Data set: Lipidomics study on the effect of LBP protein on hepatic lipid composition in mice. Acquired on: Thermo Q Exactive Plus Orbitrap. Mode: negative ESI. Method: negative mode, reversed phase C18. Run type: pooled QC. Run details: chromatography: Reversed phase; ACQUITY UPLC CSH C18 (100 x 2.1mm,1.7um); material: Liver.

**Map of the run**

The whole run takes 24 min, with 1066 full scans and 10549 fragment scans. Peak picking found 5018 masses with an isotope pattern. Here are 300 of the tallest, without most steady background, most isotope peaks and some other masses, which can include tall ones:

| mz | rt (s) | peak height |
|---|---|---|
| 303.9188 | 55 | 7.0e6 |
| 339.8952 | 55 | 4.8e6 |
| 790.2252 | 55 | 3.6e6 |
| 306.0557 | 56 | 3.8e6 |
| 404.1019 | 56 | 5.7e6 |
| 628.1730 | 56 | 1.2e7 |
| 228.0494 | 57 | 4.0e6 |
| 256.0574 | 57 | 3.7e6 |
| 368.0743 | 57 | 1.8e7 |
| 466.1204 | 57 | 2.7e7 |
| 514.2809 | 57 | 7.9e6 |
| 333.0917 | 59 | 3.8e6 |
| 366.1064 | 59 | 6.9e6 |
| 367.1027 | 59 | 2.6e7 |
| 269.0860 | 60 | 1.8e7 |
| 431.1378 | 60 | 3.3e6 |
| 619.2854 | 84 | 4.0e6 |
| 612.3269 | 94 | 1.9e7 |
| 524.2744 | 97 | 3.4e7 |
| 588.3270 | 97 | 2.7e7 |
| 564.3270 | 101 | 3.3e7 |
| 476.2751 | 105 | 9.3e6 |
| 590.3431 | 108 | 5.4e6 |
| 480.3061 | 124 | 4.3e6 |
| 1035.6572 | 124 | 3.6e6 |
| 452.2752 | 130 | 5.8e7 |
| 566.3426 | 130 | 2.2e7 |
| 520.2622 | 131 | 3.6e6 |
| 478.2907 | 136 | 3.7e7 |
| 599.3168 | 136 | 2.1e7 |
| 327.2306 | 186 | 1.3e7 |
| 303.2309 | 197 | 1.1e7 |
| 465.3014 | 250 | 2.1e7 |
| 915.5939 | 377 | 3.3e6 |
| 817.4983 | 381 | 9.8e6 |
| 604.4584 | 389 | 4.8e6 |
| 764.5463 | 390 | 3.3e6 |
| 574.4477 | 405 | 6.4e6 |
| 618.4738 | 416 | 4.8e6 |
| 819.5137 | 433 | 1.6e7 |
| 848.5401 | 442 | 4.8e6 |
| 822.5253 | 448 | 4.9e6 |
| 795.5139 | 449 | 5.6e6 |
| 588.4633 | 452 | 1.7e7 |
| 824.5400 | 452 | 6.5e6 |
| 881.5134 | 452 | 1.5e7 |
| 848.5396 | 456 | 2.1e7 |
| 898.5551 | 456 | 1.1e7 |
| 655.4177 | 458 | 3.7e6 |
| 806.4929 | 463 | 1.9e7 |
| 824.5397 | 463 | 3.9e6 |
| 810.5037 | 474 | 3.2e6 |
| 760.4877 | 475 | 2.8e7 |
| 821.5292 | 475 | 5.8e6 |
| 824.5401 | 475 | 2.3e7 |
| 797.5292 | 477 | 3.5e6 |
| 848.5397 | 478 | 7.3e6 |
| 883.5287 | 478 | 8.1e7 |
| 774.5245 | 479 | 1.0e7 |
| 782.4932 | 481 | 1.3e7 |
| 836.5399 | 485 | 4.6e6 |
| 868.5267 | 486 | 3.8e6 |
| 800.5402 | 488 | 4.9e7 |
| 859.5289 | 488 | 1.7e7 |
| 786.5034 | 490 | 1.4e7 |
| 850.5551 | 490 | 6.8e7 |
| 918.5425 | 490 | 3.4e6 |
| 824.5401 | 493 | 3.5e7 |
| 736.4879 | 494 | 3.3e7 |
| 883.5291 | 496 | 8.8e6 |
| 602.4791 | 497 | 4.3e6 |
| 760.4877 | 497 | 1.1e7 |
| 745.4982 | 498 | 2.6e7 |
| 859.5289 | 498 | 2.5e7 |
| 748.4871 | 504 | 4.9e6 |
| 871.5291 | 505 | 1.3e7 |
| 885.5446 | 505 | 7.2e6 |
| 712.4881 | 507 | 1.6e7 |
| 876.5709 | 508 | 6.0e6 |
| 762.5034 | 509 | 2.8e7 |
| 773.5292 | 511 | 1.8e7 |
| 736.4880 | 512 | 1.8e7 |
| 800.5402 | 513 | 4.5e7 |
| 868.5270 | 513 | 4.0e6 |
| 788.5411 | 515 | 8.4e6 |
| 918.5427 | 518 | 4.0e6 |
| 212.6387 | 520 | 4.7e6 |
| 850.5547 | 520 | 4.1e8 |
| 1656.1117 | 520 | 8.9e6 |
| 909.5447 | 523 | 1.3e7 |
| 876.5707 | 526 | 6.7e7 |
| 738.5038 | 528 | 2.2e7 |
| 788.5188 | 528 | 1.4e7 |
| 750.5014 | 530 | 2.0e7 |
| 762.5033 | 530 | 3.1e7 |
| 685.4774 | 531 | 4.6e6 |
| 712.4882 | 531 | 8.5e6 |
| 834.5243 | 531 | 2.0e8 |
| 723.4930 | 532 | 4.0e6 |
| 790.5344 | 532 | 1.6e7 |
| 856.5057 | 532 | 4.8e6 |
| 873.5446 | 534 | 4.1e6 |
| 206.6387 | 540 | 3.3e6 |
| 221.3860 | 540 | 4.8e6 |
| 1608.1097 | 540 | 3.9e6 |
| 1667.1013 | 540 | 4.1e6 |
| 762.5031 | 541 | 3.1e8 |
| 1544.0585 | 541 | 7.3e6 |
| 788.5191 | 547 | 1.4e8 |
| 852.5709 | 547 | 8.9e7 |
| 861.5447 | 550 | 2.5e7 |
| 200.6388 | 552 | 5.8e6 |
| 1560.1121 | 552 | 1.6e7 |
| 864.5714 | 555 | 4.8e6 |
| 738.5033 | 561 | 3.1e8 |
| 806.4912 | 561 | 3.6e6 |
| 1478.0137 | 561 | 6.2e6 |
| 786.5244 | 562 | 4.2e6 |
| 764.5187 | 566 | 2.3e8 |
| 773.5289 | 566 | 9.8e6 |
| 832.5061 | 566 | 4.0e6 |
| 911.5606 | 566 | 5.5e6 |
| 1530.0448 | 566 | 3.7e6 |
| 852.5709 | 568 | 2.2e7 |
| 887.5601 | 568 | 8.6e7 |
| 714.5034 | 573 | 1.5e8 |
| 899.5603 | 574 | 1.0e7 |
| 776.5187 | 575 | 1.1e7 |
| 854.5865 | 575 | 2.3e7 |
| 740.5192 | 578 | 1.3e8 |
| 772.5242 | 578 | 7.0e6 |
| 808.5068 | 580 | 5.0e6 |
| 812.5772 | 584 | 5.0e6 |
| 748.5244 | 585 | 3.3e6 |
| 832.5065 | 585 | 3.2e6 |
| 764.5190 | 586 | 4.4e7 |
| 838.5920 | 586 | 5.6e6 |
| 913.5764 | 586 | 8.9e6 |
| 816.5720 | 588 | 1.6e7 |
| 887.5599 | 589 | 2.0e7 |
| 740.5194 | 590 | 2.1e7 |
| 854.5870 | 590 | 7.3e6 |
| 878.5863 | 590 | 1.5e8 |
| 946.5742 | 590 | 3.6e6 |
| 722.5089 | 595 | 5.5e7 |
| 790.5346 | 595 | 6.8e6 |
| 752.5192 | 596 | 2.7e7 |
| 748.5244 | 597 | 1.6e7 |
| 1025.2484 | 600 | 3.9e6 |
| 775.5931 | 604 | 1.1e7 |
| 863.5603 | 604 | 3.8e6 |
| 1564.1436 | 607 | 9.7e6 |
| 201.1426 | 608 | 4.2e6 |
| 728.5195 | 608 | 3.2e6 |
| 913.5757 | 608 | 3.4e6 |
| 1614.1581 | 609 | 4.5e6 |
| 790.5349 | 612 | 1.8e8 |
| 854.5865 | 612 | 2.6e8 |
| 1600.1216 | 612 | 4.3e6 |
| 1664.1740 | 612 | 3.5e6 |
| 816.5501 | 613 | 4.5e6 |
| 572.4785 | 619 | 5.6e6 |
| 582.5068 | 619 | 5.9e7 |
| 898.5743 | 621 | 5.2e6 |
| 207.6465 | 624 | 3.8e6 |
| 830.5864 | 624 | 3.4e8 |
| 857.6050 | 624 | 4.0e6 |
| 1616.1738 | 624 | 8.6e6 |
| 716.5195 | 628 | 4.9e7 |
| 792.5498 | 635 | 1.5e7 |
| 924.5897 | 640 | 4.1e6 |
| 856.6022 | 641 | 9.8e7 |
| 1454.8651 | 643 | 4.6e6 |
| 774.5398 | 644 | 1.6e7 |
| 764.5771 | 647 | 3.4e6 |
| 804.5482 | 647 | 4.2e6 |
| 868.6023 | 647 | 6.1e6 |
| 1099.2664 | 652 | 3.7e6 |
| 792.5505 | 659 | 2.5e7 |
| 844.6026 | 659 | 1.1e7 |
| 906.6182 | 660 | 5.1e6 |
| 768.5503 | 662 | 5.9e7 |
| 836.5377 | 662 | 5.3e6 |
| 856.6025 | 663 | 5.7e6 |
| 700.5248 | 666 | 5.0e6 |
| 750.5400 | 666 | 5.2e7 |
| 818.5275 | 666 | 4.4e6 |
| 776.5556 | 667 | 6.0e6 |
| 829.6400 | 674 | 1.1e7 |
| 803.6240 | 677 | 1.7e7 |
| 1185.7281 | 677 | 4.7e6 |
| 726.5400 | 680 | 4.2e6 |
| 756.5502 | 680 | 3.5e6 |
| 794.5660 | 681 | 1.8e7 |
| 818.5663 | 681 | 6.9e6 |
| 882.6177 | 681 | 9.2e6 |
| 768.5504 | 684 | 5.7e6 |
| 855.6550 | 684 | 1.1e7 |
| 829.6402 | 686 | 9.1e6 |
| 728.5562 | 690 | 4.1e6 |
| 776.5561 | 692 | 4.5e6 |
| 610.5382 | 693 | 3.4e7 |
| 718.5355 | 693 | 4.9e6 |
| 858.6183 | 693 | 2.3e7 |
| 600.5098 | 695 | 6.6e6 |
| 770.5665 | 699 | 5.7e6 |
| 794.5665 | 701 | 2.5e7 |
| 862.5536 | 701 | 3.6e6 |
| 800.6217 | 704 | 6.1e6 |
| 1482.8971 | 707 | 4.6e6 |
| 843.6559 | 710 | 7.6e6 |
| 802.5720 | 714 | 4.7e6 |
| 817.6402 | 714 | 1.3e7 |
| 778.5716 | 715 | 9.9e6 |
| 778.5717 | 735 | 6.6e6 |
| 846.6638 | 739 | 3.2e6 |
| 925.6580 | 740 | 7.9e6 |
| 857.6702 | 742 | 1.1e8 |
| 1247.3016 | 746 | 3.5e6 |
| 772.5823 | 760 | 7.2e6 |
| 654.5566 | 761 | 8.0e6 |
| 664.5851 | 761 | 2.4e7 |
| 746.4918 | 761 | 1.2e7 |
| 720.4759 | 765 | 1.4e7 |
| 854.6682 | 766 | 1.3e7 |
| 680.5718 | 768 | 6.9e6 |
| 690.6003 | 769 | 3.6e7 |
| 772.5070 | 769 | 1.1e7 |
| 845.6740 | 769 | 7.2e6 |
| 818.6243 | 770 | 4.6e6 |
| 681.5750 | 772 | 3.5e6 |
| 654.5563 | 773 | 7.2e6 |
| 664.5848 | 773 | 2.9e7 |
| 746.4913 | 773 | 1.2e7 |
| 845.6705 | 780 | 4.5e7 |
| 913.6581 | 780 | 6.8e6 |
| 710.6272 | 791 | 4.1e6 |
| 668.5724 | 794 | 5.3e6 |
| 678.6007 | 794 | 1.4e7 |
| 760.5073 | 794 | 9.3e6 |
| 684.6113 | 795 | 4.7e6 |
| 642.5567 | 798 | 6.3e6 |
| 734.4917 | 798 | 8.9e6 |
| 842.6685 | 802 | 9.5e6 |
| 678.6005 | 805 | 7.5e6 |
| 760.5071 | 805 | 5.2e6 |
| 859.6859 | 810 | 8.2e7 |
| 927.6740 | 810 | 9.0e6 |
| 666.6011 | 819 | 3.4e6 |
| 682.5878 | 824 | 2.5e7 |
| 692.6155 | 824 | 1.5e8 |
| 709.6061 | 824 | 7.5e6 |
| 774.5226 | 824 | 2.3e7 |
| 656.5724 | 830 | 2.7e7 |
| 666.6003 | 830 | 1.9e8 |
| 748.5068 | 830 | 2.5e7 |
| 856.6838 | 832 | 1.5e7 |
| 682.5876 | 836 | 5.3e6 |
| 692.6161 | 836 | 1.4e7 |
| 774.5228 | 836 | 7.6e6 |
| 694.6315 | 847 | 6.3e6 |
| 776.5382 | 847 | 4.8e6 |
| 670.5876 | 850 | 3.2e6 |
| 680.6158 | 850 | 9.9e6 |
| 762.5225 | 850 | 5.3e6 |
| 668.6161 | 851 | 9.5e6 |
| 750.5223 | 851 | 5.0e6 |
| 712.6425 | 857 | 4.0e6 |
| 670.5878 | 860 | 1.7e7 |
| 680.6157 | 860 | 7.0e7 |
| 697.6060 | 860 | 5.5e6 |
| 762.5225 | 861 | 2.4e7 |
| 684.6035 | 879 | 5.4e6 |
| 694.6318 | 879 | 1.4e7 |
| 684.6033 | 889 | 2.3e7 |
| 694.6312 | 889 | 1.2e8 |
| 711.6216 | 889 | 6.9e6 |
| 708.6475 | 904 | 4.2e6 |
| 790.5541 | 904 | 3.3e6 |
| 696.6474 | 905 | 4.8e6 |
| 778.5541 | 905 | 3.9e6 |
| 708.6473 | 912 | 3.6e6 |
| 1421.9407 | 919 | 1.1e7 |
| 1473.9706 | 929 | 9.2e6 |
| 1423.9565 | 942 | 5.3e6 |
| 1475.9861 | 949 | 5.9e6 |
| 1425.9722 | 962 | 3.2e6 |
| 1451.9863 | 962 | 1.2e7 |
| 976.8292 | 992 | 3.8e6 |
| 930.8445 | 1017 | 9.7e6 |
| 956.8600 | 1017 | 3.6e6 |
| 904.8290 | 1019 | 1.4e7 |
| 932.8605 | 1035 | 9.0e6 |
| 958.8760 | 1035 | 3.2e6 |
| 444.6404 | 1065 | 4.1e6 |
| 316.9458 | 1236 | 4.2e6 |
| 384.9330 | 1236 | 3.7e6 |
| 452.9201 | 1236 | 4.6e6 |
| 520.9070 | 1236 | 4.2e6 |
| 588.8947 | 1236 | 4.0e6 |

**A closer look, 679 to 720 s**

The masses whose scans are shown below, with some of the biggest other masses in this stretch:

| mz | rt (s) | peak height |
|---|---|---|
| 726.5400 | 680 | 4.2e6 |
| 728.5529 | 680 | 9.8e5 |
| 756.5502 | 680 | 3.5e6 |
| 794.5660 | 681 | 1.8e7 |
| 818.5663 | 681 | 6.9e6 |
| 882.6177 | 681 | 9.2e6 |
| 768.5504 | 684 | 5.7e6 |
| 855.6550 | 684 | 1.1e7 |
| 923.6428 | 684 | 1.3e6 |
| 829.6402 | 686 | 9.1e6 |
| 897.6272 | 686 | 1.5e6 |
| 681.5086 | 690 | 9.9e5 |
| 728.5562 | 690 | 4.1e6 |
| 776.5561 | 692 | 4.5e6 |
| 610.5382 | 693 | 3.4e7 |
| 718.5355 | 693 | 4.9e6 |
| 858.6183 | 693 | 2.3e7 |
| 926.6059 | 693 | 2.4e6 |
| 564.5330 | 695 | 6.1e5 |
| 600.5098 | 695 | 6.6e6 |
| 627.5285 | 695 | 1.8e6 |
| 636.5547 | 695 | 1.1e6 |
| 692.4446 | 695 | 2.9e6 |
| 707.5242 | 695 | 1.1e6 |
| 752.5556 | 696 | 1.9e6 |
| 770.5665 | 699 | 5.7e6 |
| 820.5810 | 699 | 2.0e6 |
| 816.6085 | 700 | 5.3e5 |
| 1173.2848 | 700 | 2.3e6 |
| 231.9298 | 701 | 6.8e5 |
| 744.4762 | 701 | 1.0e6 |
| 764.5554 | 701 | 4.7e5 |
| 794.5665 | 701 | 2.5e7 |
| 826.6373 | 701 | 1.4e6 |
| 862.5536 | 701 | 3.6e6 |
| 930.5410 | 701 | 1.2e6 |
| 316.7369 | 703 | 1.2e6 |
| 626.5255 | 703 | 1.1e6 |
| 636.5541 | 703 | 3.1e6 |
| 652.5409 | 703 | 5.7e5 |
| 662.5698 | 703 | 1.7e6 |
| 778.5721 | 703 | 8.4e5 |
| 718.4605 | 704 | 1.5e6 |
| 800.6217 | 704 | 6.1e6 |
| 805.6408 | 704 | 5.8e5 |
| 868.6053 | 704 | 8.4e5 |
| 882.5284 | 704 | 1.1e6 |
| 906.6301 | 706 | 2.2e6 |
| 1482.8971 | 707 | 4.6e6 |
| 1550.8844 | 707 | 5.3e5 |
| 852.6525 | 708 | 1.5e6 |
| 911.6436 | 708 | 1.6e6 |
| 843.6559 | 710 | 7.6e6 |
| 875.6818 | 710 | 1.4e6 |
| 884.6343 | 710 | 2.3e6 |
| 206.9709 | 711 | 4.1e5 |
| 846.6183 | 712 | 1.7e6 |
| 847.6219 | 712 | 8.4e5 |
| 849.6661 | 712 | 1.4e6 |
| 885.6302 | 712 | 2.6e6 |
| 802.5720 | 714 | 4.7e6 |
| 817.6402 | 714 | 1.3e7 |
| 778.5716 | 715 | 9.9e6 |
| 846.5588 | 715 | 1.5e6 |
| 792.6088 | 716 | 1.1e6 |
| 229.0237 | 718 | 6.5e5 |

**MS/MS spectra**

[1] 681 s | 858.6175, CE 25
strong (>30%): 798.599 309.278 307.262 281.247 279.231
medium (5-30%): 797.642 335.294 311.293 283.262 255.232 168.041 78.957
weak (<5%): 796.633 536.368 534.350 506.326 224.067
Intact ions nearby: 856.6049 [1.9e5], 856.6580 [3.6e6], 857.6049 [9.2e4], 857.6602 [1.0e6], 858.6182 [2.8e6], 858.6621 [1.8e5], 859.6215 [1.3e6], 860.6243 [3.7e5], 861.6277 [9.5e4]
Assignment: Fragments are those of a phosphatidylcholine. Mass fits PC 38:2, C46H88NO8P, as [M+HCOO]-.
Assigned peaks:
335.294 = C22H39O2-
311.293 = C20H39O2-
309.278 = C20H37O2-
307.262 = C20H35O2-
283.262 = C18H35O2-
281.247 = C18H33O2-
279.231 = C18H31O2-
255.232 = C16H31O2-
168.041 = C4H11NO4P-
78.957 = O3P-

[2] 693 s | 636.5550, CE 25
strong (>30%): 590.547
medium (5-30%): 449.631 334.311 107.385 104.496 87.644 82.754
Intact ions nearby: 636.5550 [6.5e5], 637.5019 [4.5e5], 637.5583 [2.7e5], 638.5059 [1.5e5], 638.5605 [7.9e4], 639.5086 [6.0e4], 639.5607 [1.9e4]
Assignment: Ion formula C39H74NO5-; adduct and structure open. This scan alone may not settle the call. Estimated probability 0.96.
Assigned peaks:
590.547 = C38H72NO3- (CH2O2 lost)

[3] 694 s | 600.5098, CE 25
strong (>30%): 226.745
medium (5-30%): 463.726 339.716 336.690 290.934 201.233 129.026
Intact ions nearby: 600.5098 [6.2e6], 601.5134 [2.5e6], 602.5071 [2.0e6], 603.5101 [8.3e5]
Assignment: Likely inorganic or metal-containing ion. Estimated probability 0.65.

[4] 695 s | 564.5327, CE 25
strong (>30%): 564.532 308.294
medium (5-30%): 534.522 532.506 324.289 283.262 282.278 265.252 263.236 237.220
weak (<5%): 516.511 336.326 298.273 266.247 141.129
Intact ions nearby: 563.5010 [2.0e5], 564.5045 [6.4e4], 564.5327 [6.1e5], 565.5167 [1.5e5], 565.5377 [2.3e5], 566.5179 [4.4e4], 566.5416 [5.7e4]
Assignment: Cer 36:1;O2, C36H71NO3, [M-H]- (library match). Compound class: ceramide.
Assigned peaks:
564.532 = C36H70NO3- precursor
534.522 = C35H68NO2- (CH2O lost)
532.506 = C35H66NO2- (CH4O lost)
324.289 = C20H38NO2-
308.294 = C20H38NO-
283.262 = C18H35O2-
282.278 = C18H36NO-
265.252 = C18H33O-
263.236 = C18H31O-
237.220 = C16H29O-

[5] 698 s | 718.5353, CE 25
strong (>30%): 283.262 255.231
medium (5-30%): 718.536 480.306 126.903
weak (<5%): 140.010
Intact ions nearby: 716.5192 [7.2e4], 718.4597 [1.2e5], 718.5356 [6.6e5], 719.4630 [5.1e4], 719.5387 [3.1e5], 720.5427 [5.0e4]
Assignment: Lipid: PE 16:0_18:0 (C39H78NO8P, [M-H]-).
Assigned peaks:
718.536 = C39H77NO8P- precursor
480.306 = C23H47NO7P-
283.262 = C18H35O2-
255.231 = C16H31O2-

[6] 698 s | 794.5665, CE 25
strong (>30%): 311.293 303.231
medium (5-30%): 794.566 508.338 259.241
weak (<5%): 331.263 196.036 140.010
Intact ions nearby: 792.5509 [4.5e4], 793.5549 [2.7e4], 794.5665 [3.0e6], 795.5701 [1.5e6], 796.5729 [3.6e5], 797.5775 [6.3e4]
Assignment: The fragments point to phosphatidylethanolamine: PE 20:0_20:4, C45H82NO8P, [M-H]-.
Assigned peaks:
794.566 = C45H81NO8P- precursor
508.338 = C25H51NO7P-
311.293 = C20H39O2-
303.231 = C20H31O2-
259.241 = C19H31-

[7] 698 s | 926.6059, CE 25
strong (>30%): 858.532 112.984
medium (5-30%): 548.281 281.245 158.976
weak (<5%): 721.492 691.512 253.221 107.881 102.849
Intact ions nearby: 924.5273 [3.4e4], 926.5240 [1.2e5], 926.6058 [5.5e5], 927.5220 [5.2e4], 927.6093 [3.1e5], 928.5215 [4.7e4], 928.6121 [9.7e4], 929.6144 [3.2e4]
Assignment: This mass peaks at the same time as that of scan 1, and together they fit one molecule, C46H88NO8P, as [M+HCOO]- there and [M+HCOO+HCOONa]- here. So this ion is probably C48H90NNaO12P-.
Assigned peaks:
112.984 = C2H2NaO4-

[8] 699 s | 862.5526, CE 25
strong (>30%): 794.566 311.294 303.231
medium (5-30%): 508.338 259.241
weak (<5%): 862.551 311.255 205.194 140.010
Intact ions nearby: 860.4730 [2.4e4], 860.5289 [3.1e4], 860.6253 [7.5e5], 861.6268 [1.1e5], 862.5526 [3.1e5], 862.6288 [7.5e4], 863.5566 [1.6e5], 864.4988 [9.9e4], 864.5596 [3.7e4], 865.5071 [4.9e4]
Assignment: Elutes with scan 6, and together they fit one molecule, C45H82NO8P, as [M-H]- there and [M-H+HCOONa]- here. Likely the lipid PE 40:4 (C45H82NO8P, [M-H+HCOONa]-). Another ion of the same compound would help confirm this. Estimated probability 0.83.
Assigned peaks:
862.551 = C46H82NNaO10P- precursor
794.566 = C45H81NO8P- (CHNaO2 lost)
311.294 = C20H39O2-
303.231 = C20H31O2-
259.241 = C19H31-

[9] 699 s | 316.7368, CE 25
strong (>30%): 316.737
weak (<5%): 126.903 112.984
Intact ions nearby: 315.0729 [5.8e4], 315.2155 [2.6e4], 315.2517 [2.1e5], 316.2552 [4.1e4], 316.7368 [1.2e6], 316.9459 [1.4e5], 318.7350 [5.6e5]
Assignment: Likely inorganic or metal-containing ion. This scan alone may not settle the call. Estimated probability 0.78.

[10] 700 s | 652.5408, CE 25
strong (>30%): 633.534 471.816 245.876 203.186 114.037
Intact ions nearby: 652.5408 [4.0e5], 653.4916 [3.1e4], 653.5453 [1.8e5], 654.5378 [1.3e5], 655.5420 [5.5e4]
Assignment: Likely inorganic or metal-containing ion. Estimated probability 0.65.

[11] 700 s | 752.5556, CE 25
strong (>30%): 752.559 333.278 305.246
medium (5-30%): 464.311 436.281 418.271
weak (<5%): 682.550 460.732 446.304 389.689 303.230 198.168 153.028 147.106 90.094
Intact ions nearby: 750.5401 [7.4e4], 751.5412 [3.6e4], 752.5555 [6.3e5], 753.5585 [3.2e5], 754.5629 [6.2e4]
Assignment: C43H79NO7P-; most likely C43H80NO7P as [M-H]-. No structure assigned. Estimated probability 0.94. Likely class: Glycerophospholipids.
Assigned peaks:
752.559 = C43H79NO7P- precursor
464.311 = C23H47NO6P-
436.281 = C21H43NO6P-
333.278 = C22H37O2-
305.246 = C20H33O2-

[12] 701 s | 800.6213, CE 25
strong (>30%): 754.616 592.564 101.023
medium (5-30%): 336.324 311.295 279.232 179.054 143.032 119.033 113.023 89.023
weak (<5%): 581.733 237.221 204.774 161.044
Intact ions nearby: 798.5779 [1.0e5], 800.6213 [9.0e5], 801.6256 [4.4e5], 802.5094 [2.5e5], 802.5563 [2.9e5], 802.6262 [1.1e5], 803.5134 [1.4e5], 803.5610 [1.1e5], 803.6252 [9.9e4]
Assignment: Ion formula C45H86NO10-; adduct and structure open. Estimated probability 0.99.
Assigned peaks:
754.616 = C44H84NO8- (CH2O2 lost)
592.564 = C38H74NO3-
336.324 = C22H42NO-
279.232 = C18H31O2-
179.054 = C6H11O6-
161.044 = C6H9O5-
119.033 = C4H7O4-
113.023 = C5H5O3-
101.023 = C4H5O3-

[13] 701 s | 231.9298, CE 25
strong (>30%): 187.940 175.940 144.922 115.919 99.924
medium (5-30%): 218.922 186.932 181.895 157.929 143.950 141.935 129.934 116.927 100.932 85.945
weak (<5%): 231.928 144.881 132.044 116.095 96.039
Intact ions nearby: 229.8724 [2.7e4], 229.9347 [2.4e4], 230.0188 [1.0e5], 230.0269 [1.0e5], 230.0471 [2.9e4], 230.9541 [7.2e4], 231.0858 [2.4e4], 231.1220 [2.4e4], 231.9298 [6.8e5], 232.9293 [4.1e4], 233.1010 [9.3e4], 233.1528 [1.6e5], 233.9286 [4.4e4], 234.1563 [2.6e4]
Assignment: Likely inorganic or metal-containing ion. Estimated probability 0.80.

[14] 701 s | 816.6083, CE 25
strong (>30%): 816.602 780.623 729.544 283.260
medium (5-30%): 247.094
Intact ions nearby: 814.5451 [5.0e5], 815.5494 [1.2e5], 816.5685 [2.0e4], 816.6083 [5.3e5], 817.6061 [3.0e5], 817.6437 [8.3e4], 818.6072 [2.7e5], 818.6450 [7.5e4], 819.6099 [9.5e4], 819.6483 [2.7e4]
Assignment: Best ion formula, uncertain: C45H87NO9P-.

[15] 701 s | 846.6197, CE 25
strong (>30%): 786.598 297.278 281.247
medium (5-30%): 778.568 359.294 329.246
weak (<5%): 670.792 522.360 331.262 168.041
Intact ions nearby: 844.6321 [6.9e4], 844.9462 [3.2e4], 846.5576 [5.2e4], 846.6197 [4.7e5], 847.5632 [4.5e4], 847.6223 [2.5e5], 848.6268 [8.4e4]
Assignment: PC 18:1_19:0, C45H88NO8P, [M+HCOO]-; phosphatidylcholine by its class-specific fragments. Chain lengths come from the fragments; sn-positions and double-bond positions are open.
Assigned peaks:
786.598 = C44H85NO8P- (C2H4O2 lost)
778.568 = C45H81NO7P-
329.246 = C22H33O2-
297.278 = C19H37O2-
281.247 = C18H33O2-

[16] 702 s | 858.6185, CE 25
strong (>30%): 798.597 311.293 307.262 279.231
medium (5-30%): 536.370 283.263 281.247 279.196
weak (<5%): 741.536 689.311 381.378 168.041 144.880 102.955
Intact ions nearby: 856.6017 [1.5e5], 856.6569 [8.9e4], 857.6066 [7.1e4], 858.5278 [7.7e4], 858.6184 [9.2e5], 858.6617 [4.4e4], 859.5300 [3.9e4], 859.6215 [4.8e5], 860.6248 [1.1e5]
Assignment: Lipid: PC 38:2 (C46H88NO8P, [M+HCOO]-). Only the total of carbons and double bonds is known.
Assigned peaks:
798.597 = C45H85NO8P- (C2H4O2 lost)
311.293 = C20H39O2-
307.262 = C20H35O2-
283.263 = C18H35O2-
281.247 = C18H33O2-
279.231 = C18H31O2-

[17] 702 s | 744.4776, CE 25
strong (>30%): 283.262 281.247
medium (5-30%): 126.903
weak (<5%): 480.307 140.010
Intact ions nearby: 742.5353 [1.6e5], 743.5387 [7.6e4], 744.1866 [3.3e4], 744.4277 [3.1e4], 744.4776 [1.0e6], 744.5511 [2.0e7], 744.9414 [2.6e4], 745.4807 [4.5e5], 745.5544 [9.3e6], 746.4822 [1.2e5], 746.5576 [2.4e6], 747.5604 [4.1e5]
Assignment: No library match. Tentative formulas, best first: C39H71NO10P-, score 0.91. The first would be C39H72NO10P as [M-H]-. Assuming C39H71NO10P-: assigned ions: 480.307 C23H47NO7P-, 283.262 C18H35O2-, 281.247 C18H33O2-. The spectrum may be mixed.

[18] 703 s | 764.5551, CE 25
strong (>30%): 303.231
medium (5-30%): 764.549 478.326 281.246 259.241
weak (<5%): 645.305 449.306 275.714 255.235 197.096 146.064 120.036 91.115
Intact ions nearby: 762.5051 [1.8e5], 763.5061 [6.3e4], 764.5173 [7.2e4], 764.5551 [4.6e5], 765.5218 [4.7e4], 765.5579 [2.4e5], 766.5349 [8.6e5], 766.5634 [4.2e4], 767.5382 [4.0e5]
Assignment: Best ion formula, uncertain: C44H79NO7P-.
Assigned peaks:
764.549 = C44H79NO7P- precursor
478.326 = C24H49NO6P-
303.231 = C20H31O2-
281.246 = C18H33O2-
259.241 = C19H31-

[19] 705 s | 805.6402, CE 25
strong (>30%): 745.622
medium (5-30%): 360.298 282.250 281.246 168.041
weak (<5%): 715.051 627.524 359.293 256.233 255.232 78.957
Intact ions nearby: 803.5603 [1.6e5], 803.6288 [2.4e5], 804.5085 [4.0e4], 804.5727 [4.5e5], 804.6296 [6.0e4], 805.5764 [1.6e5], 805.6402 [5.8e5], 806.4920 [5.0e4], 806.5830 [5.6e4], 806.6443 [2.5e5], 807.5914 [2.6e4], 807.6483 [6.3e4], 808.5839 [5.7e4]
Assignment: Ion formula C44H90N2O8P-; adduct and structure open.

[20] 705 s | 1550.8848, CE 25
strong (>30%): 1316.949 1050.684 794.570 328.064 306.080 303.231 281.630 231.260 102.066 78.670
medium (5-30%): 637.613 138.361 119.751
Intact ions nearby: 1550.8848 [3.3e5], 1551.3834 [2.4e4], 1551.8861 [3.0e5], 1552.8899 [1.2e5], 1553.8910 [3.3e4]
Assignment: Best ion formula, uncertain: C74H133N3NaO29-. Another ion of the same compound would help confirm this. Estimated probability 0.63.
Assigned peaks:
328.064 = C11H15NNaO9-
306.080 = C11H16NO9-
303.231 = C20H31O2-
102.066 = C3H8N3O-

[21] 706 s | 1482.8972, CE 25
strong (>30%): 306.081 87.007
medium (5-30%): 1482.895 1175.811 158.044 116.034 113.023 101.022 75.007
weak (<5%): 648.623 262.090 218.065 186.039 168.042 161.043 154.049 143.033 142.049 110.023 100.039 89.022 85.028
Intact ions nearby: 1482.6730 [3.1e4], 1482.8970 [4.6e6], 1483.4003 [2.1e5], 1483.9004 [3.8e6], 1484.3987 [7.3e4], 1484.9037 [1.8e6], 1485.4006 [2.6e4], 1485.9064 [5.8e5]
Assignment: Tentatively CCCCCCCCCCCCCC=CC(O)C(COC1OC(CO)C(OC2OC(CO)C(OC3OC(CO)C(O)C(O)C3NC(C)=O)C(OC3(C(=O)O)CC(O)C(NC(=O)CO)C(C(O)C(O)CO)O3)C2O)C(O)C1O)NC(=O)CCCCCCCCCCCCCCCCCCCCCCC or a related isomer (C73H133N3O27, [M-H]-). Estimated probability 0.51.
Possible structures for C73H133N3O27 [M-H]- (probability):
CCCCCCCCCCCCCC=CC(O)C(COC1OC(CO)C(OC2OC(CO)C(OC3OC(CO)C(O)C(O)C3NC(C)=O)C(OC3(C(=O)O)CC(O)C(NC(=O)CO)C(C(O)C(O)CO)O3)C2O)C(O)C1O)NC(=O)CCCCCCCCCCCCCCCCCCCCCCC 0.18
none of these 0.82
Assigned peaks:
1482.895 = C73H132N3O27- precursor
1175.811 = C67H115O16-
306.081 = C11H16NO9-
262.090 = C10H16NO7-
218.065 = C8H12NO6-
154.049 = C7H8NO3-
116.034 = C4H6NO3-
113.023 = C5H5O3-

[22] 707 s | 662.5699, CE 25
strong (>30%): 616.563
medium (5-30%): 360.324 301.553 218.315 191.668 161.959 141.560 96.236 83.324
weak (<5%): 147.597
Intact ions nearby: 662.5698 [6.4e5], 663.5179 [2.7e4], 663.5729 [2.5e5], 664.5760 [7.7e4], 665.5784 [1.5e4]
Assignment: Best ion formula, uncertain: C41H76NO5-. Estimated probability 0.85. Likely class: Sphingolipids.
Assigned peaks:
616.563 = C40H74NO3- (CH2O2 lost)
360.324 = C24H42NO-

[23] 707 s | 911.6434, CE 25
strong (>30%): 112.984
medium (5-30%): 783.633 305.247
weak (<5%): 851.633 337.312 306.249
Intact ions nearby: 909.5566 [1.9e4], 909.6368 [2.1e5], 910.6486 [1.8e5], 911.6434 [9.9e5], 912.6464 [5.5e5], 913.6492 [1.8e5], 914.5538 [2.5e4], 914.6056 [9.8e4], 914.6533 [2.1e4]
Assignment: Best ion formula, uncertain: C48H93N2NaO10P-. Another ion of the same compound would help confirm this. Estimated probability 0.81.
Assigned peaks:
783.633 = C45H88N2O6P-
305.247 = C20H33O2-
112.984 = C2H2NaO4-

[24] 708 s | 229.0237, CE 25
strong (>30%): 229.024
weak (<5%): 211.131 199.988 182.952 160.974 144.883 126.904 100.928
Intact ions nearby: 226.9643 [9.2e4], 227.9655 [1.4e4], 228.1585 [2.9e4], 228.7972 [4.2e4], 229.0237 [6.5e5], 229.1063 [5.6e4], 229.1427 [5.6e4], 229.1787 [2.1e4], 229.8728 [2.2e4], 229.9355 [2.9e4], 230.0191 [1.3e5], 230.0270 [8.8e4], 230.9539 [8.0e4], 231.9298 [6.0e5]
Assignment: Likely inorganic or metal-containing ion. Estimated probability 0.80.

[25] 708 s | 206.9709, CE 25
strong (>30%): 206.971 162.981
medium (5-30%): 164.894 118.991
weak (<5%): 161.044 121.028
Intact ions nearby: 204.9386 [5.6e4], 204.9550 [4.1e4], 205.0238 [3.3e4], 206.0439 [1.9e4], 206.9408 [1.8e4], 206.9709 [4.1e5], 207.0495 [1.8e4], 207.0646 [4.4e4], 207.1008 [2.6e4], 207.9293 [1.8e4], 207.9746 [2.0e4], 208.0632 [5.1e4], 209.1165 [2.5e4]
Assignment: Likely inorganic or metal-containing ion. This scan alone may not settle the call. Estimated probability 0.78.

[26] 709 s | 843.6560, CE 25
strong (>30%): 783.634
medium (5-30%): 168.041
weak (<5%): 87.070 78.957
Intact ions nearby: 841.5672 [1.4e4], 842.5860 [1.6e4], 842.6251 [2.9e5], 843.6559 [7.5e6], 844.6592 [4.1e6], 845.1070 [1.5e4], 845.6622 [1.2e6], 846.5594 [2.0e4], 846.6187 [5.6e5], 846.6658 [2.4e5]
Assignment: SM 41:2;O2, C46H91N2O6P, [M+HCOO]-; sphingomyelin by its class-specific fragments.
Assigned peaks:
783.634 = C45H88N2O6P- (C2H4O2 lost)
168.041 = C4H11NO4P-

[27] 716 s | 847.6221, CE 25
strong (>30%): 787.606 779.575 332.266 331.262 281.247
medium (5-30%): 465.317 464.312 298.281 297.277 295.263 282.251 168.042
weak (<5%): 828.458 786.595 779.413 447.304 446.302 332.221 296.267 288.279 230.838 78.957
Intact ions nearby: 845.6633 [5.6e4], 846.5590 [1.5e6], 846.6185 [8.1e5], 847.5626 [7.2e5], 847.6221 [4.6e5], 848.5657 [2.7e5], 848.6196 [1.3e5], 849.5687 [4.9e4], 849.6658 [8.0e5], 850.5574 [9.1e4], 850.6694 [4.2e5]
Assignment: Tentatively the lipid PC 37:1 (C45H88NO8P, [M+HCOO]-). What was isolated is the M+1 isotope of that ion. Estimated probability 0.67. The spectrum may be mixed.

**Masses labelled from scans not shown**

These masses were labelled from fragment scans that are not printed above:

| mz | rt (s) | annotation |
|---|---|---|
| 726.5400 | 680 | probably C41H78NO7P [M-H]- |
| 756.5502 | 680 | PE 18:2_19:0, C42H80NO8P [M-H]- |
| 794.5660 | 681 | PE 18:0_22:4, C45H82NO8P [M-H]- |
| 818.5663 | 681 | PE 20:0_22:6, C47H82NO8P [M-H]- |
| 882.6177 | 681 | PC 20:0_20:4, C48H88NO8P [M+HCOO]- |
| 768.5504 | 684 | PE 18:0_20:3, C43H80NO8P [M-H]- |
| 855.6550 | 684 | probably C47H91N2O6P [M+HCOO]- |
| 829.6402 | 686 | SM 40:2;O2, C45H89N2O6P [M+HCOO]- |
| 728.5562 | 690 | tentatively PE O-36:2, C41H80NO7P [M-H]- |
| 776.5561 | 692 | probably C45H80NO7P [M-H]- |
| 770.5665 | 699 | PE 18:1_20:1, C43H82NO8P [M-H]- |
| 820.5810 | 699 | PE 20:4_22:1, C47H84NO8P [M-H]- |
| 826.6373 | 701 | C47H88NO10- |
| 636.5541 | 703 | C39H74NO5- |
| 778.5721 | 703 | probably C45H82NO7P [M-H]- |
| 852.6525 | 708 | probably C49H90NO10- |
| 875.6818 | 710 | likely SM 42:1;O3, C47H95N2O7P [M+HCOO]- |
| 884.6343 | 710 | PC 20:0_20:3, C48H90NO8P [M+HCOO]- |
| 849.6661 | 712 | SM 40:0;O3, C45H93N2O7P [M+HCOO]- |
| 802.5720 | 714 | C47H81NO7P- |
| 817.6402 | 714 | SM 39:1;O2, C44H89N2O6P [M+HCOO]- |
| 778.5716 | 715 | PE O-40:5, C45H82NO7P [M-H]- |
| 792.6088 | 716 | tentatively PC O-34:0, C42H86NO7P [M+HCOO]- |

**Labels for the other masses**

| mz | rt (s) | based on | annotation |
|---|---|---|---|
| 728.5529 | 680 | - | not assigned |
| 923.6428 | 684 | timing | probably [M+HCOO+HCOONa]- of the molecule that gives 855.6550 (C47H91N2O6P) |
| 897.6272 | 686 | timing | probably [M+HCOO+HCOONa]- of the molecule that gives 829.6402 (SM 40:2;O2) |
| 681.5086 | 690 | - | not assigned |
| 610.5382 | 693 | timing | probably [M+HCOO]- of the molecule that gives 564.5330 (putatively Cer 36:1;O2) |
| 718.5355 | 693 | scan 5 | PE 16:0_18:0, C39H78NO8P [M-H]- |
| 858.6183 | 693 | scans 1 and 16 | PC 38:2, C46H88NO8P [M+HCOO]- |
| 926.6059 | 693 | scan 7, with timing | probably [M+HCOO+HCOONa]- of the molecule that gives 858.6183 (PC 38:2) |
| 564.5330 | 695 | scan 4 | putatively Cer 36:1;O2, C36H71NO3 [M-H]- |
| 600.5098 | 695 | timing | probably [M+Cl]- of the molecule that gives 564.5330 (putatively Cer 36:1;O2) |
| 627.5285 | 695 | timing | probably [M+NO3]- of the molecule that gives 564.5330 (putatively Cer 36:1;O2) |
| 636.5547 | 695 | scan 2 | probably C39H74NO5- |
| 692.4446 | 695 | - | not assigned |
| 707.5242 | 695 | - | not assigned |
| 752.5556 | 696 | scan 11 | probably C43H80NO7P [M-H]- |
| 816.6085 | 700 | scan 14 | tentatively C45H87NO9P- |
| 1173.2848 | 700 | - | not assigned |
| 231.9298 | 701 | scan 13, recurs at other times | probably an inorganic or metal-containing ion (perhaps background, or a peak's tail) |
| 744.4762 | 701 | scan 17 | not assigned |
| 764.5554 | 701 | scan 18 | tentatively C44H79NO7P- |
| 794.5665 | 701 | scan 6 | PE 20:0_20:4, C45H82NO8P [M-H]- |
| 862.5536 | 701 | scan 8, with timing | probably [M-H+HCOONa]- of the molecule that gives 794.5665 (PE 20:0_20:4) |
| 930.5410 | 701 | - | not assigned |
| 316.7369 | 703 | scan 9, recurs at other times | probably an inorganic or metal-containing ion (perhaps background, or a peak's tail) |
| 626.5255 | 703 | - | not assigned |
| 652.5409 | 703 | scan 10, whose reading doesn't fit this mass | not assigned |
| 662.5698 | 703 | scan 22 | tentatively C41H76NO5- |
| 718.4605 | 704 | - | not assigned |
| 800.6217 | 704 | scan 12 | C45H86NO10- |
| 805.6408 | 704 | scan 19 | probably C44H90N2O8P- |
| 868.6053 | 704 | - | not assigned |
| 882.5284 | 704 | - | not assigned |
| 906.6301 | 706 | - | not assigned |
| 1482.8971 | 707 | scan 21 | tentatively CCCCCCCCCCCCCC=CC(O)C(COC1OC(CO)C(OC2OC(CO)C(OC3OC(CO)C(O)C(O)C3NC(C)=O)C(OC3(C(=O)O)CC(O)C(NC(=O)CO)C(C(O)C(O)CO)O3)C2O)C(O)C1O)NC(=O)CCCCCCCCCCCCCCCCCCCCCCC or an isomer, C73H133N3O27 [M-H]- |
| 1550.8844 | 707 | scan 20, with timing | probably [M-H+HCOONa]- of the molecule that gives 1482.8971 (C73H133N3O27) |
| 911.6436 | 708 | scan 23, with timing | probably [M+HCOO+HCOONa]- of the molecule that gives 843.6559 (SM 41:2;O2) |
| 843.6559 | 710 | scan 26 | SM 41:2;O2, C46H91N2O6P [M+HCOO]- |
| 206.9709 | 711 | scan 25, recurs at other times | probably an inorganic or metal-containing ion (perhaps background, or a peak's tail) |
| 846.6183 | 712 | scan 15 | PC 18:1_19:0, C45H88NO8P [M+HCOO]- |
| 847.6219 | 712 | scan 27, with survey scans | probably an isotope peak of 846.6183 |
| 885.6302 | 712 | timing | probably [M+HCOO+HCOONa]- of the molecule that gives 817.6402 (SM 39:1;O2) |
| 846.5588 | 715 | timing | probably [M-H+HCOONa]- of the molecule that gives 778.5716 (PE O-40:5) |
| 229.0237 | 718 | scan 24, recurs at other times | probably an inorganic or metal-containing ion (perhaps background, or a peak's tail) |

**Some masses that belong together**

- At 684 s, 2 masses probably come from one molecule, C47H91N2O6P: 855.6550 [M+HCOO]- and 923.6428 [M+HCOO+HCOONa]-.
- At 686 s, 2 masses probably come from one molecule, SM 40:2;O2 (C45H89N2O6P): 829.6402 [M+HCOO]- and 897.6272 [M+HCOO+HCOONa]-.
- At 693 s, 2 masses probably come from one molecule, PC 38:2 (C46H88NO8P): 858.6183 [M+HCOO]- and 926.6059 [M+HCOO+HCOONa]-.
- At 695 s, 4 masses probably come from one molecule, putatively Cer 36:1;O2 (C36H71NO3): 564.5330 [M-H]-, 610.5382 [M+HCOO]-, 600.5098 [M+Cl]- and 627.5285 [M+NO3]-.
- At 701 s, 2 masses probably come from one molecule, PE 20:0_20:4 (C45H82NO8P): 794.5665 [M-H]- and 862.5536 [M-H+HCOONa]-.
- At 707 s, 2 masses probably come from one molecule, tentatively CCCCCCCCCCCCCC=CC(O)C(COC1OC(CO)C(OC2OC(CO)C(OC3OC(CO)C(O)C(O)C3NC(C)=O)C(OC3(C(=O)O)CC(O)C(NC(=O)CO)C(C(O)C(O)CO)O3)C2O)C(O)C1O)NC(=O)CCCCCCCCCCCCCCCCCCCCCCC or an isomer (C73H133N3O27): 1482.8971 [M-H]- and 1550.8844 [M-H+HCOONa]-.
- At 710 s, 2 masses probably come from one molecule, SM 41:2;O2 (C46H91N2O6P): 843.6559 [M+HCOO]- and 911.6436 [M+HCOO+HCOONa]-.
- At 714 s, 2 masses probably come from one molecule, SM 39:1;O2 (C44H89N2O6P): 817.6402 [M+HCOO]- and 885.6302 [M+HCOO+HCOONa]-.
- At 715 s, 2 masses probably come from one molecule, PE O-40:5 (C45H82NO7P): 778.5716 [M-H]- and 846.5588 [M-H+HCOONa]-.